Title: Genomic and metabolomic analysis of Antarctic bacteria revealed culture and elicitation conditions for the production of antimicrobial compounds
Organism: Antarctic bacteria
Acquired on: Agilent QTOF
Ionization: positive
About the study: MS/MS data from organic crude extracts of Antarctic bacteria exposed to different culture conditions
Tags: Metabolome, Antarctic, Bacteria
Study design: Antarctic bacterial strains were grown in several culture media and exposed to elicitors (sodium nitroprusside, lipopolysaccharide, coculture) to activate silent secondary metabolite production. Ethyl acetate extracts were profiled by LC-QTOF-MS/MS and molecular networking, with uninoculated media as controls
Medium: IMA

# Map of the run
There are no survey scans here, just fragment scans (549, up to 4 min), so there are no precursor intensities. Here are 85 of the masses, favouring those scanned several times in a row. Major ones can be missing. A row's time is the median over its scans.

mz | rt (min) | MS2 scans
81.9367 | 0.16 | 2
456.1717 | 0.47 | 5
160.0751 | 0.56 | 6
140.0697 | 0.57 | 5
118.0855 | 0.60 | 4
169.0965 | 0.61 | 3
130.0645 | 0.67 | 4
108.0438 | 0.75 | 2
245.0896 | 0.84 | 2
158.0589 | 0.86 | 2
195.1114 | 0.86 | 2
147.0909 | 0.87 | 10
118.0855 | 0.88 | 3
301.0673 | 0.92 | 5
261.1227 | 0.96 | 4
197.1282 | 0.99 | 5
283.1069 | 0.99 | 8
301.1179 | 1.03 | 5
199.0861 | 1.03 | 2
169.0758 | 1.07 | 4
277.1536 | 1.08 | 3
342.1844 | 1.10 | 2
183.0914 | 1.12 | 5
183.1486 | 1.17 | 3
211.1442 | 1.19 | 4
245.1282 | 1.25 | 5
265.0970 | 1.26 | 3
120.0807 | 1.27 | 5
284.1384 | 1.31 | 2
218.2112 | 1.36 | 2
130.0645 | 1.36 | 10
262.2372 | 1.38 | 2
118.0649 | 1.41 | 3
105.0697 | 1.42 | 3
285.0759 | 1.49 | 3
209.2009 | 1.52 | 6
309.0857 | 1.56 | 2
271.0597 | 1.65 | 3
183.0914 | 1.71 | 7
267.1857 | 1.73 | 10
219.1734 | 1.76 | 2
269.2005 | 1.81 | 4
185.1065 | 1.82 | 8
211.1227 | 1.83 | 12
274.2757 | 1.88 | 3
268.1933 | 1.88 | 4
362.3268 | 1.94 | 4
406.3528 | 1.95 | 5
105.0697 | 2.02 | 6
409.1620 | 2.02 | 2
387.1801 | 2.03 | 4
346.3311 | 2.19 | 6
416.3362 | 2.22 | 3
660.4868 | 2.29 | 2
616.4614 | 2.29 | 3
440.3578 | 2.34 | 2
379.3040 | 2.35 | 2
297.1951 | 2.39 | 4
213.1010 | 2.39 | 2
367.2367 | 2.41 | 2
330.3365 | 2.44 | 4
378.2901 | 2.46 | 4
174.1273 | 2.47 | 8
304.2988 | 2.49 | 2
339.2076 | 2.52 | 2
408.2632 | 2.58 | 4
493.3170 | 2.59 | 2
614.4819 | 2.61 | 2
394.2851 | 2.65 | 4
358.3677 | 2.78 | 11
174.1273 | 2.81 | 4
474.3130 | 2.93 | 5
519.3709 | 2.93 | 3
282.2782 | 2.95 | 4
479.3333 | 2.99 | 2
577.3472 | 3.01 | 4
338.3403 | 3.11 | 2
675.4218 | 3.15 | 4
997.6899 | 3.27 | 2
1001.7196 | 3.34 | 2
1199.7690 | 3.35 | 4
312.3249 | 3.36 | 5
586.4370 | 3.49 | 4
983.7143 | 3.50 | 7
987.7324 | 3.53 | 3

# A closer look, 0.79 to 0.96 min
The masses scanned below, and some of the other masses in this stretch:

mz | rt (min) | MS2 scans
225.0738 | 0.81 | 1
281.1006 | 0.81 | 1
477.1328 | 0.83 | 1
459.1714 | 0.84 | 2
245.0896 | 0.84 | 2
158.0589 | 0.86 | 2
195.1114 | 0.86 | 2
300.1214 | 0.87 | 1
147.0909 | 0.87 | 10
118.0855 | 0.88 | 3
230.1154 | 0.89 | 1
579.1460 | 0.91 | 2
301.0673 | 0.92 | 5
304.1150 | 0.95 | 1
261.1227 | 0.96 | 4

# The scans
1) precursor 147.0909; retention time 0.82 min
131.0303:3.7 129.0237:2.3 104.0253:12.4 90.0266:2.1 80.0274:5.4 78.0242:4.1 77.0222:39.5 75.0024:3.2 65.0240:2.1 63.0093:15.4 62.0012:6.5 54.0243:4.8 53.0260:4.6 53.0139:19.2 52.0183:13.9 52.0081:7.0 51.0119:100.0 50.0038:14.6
Ion formula C9H11N2+; adduct and structure open. This ion alone may not settle the call. Some main peaks are unassigned, so the spectrum may be mixed.

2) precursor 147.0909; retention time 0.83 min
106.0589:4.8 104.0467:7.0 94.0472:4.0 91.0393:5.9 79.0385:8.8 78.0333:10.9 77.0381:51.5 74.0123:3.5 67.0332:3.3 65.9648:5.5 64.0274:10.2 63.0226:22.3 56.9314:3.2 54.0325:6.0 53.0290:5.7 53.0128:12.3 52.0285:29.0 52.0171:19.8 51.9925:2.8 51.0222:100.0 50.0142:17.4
Tentatively Dimethylbenzimidazole, Cc1cc2nc[nH]c2cc1C (C9H10N2, [M+H]+). (p = 0.50).
Peak assignments:
78.0333 C5H4N+
77.0381 C6H5+
63.0226 C5H3+
53.0128 C2HN2+
52.0171 C3H2N+
51.0222 C4H3+
Structure candidates for C9H10N2 [M+H]+, most likely first:
0.50 Dimethylbenzimidazole, Cc1cc2nc[nH]c2cc1C
0.06 1,3-Dimethylpyrrolo[1,2-a]pyrazine, Cc1cn2cccc2c(C)n1
0.05 3,4-Dimethylpyrrolo[1,2-a]pyrazine, Cc1ncc2cccn2c1C
0.39 something else

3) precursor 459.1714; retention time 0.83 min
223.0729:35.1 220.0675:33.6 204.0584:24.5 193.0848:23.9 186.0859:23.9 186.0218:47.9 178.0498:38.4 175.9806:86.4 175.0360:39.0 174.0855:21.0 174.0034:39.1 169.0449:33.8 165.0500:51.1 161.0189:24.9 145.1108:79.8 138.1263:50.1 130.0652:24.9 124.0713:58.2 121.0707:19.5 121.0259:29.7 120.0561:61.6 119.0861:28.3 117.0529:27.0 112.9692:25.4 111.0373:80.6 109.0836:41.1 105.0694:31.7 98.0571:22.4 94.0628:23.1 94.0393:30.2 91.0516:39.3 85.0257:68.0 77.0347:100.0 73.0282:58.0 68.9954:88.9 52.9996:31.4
By mass alone: 130.0652 C9H8N+, 117.0529 C5H9O3+, 73.0282 C3H5O2+. Commonly read as 130.0652 (indole methylene), though other structures fit. No formula scored well. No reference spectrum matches.

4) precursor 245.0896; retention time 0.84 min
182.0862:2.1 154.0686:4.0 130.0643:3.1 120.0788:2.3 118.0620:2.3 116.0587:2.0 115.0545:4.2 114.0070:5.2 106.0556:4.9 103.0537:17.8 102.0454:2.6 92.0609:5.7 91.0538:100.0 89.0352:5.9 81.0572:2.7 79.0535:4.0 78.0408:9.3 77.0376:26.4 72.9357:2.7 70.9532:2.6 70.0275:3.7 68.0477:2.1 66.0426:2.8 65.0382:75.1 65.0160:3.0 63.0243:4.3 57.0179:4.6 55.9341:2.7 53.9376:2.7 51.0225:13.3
Formula candidates: C13H13N2O3+, score 0.28. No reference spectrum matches.

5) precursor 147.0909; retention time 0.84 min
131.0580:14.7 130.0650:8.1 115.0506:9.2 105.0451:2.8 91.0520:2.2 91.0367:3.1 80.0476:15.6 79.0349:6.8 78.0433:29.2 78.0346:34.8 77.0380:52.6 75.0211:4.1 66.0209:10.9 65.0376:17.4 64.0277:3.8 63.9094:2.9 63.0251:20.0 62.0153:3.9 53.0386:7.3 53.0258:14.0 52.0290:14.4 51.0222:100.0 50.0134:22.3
Tentatively Dimethylbenzimidazole, Cc1cc2nc[nH]c2cc1C (C9H10N2, [M+H]+). (p = 0.50).
Peak assignments:
130.0650 C9H8N+
80.0476 C5H6N+
78.0346 C5H4N+
77.0380 C6H5+
65.0376 C5H5+
53.0386 C4H5+
51.0222 C4H3+
Structure candidates for C9H10N2 [M+H]+, most likely first:
0.50 Dimethylbenzimidazole, Cc1cc2nc[nH]c2cc1C
0.06 1,3-Dimethylpyrrolo[1,2-a]pyrazine, Cc1cn2cccc2c(C)n1
0.05 3,4-Dimethylpyrrolo[1,2-a]pyrazine, Cc1ncc2cccn2c1C
0.39 something else

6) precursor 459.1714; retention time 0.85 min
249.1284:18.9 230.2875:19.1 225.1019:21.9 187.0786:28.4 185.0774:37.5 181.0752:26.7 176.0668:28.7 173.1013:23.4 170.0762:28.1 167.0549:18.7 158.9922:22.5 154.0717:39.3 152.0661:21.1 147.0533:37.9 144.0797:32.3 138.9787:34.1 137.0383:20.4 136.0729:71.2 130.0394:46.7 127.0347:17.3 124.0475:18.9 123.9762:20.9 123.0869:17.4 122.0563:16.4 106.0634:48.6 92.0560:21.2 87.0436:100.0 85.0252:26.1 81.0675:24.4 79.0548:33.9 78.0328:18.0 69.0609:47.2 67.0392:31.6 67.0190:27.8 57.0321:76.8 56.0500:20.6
By mass alone: 87.0436 C4H7O2+, 79.0548 C6H7+, 67.0190 C4H3O+, 57.0321 C3H5O+, 56.0500 C3H6N+. No formula scored well. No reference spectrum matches.

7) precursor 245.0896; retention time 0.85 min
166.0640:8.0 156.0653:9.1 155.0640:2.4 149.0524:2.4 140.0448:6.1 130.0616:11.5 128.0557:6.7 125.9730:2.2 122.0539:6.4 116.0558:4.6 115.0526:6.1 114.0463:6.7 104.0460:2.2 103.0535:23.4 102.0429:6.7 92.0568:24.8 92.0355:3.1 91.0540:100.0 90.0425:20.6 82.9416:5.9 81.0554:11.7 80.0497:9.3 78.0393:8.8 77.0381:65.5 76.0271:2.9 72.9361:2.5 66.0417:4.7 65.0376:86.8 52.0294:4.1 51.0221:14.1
By mass alone: 80.0497 C5H6N+. Formula candidates: C13H13N2O3+, score 0.28. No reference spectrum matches.

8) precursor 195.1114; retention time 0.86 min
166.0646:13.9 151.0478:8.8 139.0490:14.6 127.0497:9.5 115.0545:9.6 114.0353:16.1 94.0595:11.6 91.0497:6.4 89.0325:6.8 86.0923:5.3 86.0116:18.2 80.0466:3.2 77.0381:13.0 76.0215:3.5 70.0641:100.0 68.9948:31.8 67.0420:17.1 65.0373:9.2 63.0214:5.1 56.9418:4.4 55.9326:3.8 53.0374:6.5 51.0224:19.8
Tentatively O=C1C2CCCN2C(=O)C2CCCN12 or a related isomer (C10H14N2O2, [M+H]+). This scan alone may not settle the call. (p = 0.57).
Peak assignments:
139.0490 C6H7N2O2+
127.0497 C5H7N2O2+
115.0545 C9H7+
91.0497 C2H7N2O2+
77.0381 C6H5+
70.0641 C4H8N+
65.0373 C5H5+
63.0214 C5H3+
53.0374 C4H5+
51.0224 C4H3+

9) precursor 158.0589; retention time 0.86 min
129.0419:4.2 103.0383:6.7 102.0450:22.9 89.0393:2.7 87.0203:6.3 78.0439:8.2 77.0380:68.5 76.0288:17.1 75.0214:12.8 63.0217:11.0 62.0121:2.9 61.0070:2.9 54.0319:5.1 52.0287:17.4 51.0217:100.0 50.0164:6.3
Ion formula C10H8NO+; adduct and structure open. (p = 0.92).
Peak assignments:
77.0380 C6H5+
63.0217 C5H3+
51.0217 C4H3+

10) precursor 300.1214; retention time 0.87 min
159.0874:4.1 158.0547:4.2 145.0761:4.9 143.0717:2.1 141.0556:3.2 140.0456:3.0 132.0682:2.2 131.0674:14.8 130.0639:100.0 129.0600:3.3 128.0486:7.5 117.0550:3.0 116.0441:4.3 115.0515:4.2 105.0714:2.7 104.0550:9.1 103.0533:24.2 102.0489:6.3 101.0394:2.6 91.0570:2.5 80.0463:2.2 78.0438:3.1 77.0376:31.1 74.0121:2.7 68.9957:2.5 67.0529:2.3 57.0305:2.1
Best ion formula, uncertain: C17H18NO4+. (p = 0.53).
Peak assignments:
130.0639 C9H8N+
128.0486 C9H6N+
103.0533 C8H7+
77.0376 C6H5+

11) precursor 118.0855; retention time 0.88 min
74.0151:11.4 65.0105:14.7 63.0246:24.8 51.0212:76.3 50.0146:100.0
Ion formula C5H12NO2+; adduct and structure open. (p = 0.92).
Peak assignments:
51.0212 C4H3+

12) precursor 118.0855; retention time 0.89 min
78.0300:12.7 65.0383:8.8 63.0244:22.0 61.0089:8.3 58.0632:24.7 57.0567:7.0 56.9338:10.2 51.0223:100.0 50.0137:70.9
Best ion formula, uncertain: C5H12NO2+. (p = 0.67). Likely class: Carboxylic acids and derivatives.
Peak assignments:
65.0383 C5H5+
51.0223 C4H3+

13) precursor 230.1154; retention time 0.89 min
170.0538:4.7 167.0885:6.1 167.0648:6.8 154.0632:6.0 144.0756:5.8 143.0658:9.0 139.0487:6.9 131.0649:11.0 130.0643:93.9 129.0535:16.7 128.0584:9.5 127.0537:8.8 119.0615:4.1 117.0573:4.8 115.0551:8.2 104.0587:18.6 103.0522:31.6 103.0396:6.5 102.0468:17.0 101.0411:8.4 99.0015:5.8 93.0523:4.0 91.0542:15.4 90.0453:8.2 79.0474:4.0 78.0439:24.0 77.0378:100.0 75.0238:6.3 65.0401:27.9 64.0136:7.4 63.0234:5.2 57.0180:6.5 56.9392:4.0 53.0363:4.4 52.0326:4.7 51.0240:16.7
Best ion formula, uncertain: C14H16NO2+. (p = 0.79).
Peak assignments:
154.0632 C11H8N+
130.0643 C9H8N+
127.0537 C10H7+
115.0551 C9H7+
91.0542 C7H7+
77.0378 C6H5+
63.0234 C5H3+
51.0240 C4H3+

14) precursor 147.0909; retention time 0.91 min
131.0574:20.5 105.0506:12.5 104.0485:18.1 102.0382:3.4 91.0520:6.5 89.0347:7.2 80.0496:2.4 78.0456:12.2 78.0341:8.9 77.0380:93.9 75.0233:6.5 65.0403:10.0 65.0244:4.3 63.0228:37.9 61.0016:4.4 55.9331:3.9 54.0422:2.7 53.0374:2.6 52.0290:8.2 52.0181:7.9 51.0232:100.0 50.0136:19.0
[M+H]+ of C9H10N2, probably Dimethylbenzimidazole, Cc1cc2nc[nH]c2cc1C. (p = 0.72).
Peak assignments:
104.0485 C7H6N+
78.0341 C5H4N+
77.0380 C6H5+ phenyl
63.0228 C5H3+
52.0181 C3H2N+
51.0232 C4H3+
Structure candidates for C9H10N2 [M+H]+, most likely first:
0.72 Dimethylbenzimidazole, Cc1cc2nc[nH]c2cc1C
0.28 something else

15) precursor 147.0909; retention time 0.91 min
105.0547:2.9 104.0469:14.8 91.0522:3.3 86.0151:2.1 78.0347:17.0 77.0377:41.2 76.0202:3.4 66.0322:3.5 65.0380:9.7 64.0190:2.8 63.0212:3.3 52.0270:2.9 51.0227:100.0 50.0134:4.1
[M+H]+ of C9H10N2, probably Dimethylbenzimidazole, Cc1cc2nc[nH]c2cc1C. (p = 0.72).
Peak assignments:
78.0347 C5H4N+
77.0377 C6H5+ phenyl
65.0380 C5H5+
51.0227 C4H3+
Structure candidates for C9H10N2 [M+H]+, most likely first:
0.72 Dimethylbenzimidazole, Cc1cc2nc[nH]c2cc1C
0.28 something else

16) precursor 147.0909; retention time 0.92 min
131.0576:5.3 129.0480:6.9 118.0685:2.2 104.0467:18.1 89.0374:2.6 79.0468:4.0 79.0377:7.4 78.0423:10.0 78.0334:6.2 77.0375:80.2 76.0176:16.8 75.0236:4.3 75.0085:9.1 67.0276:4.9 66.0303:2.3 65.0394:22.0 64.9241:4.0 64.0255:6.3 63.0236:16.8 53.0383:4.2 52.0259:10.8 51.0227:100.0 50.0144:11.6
[M+H]+ of C9H10N2, probably Dimethylbenzimidazole, Cc1cc2nc[nH]c2cc1C. (p = 0.72).
Peak assignments:
78.0334 C5H4N+
77.0375 C6H5+ phenyl
67.0276 C3H3N2+
65.0394 C5H5+
63.0236 C5H3+
53.0383 C4H5+
51.0227 C4H3+
Structure candidates for C9H10N2 [M+H]+, most likely first:
0.72 Dimethylbenzimidazole, Cc1cc2nc[nH]c2cc1C
0.28 something else

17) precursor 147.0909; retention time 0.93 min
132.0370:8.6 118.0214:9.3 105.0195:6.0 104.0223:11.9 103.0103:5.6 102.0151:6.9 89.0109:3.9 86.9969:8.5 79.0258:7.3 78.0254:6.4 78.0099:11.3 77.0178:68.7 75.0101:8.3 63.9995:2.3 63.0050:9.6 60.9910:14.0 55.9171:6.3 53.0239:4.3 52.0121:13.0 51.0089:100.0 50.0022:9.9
Ion formula C9H11N2+; adduct and structure open. This ion alone may not settle the call. Some main peaks are unassigned, so the spectrum may be mixed.

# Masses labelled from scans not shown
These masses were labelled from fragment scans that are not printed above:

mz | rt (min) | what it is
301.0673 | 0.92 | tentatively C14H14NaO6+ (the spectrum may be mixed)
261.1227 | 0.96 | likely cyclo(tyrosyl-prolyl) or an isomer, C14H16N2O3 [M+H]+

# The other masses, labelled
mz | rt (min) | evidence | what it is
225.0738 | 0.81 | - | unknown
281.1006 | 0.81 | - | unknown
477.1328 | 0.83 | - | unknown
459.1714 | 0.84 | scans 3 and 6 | unknown
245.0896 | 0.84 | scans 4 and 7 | unknown
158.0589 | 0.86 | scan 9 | C10H8NO+
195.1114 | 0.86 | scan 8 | tentatively O=C1C2CCCN2C(=O)C2CCCN12 or an isomer, C10H14N2O2 [M+H]+
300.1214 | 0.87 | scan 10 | tentatively C17H18NO4+
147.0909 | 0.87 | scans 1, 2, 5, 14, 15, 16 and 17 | likely Dimethylbenzimidazole, C9H10N2 [M+H]+
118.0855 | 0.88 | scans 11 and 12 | C5H12NO2+
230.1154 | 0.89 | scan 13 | tentatively C14H16NO2+
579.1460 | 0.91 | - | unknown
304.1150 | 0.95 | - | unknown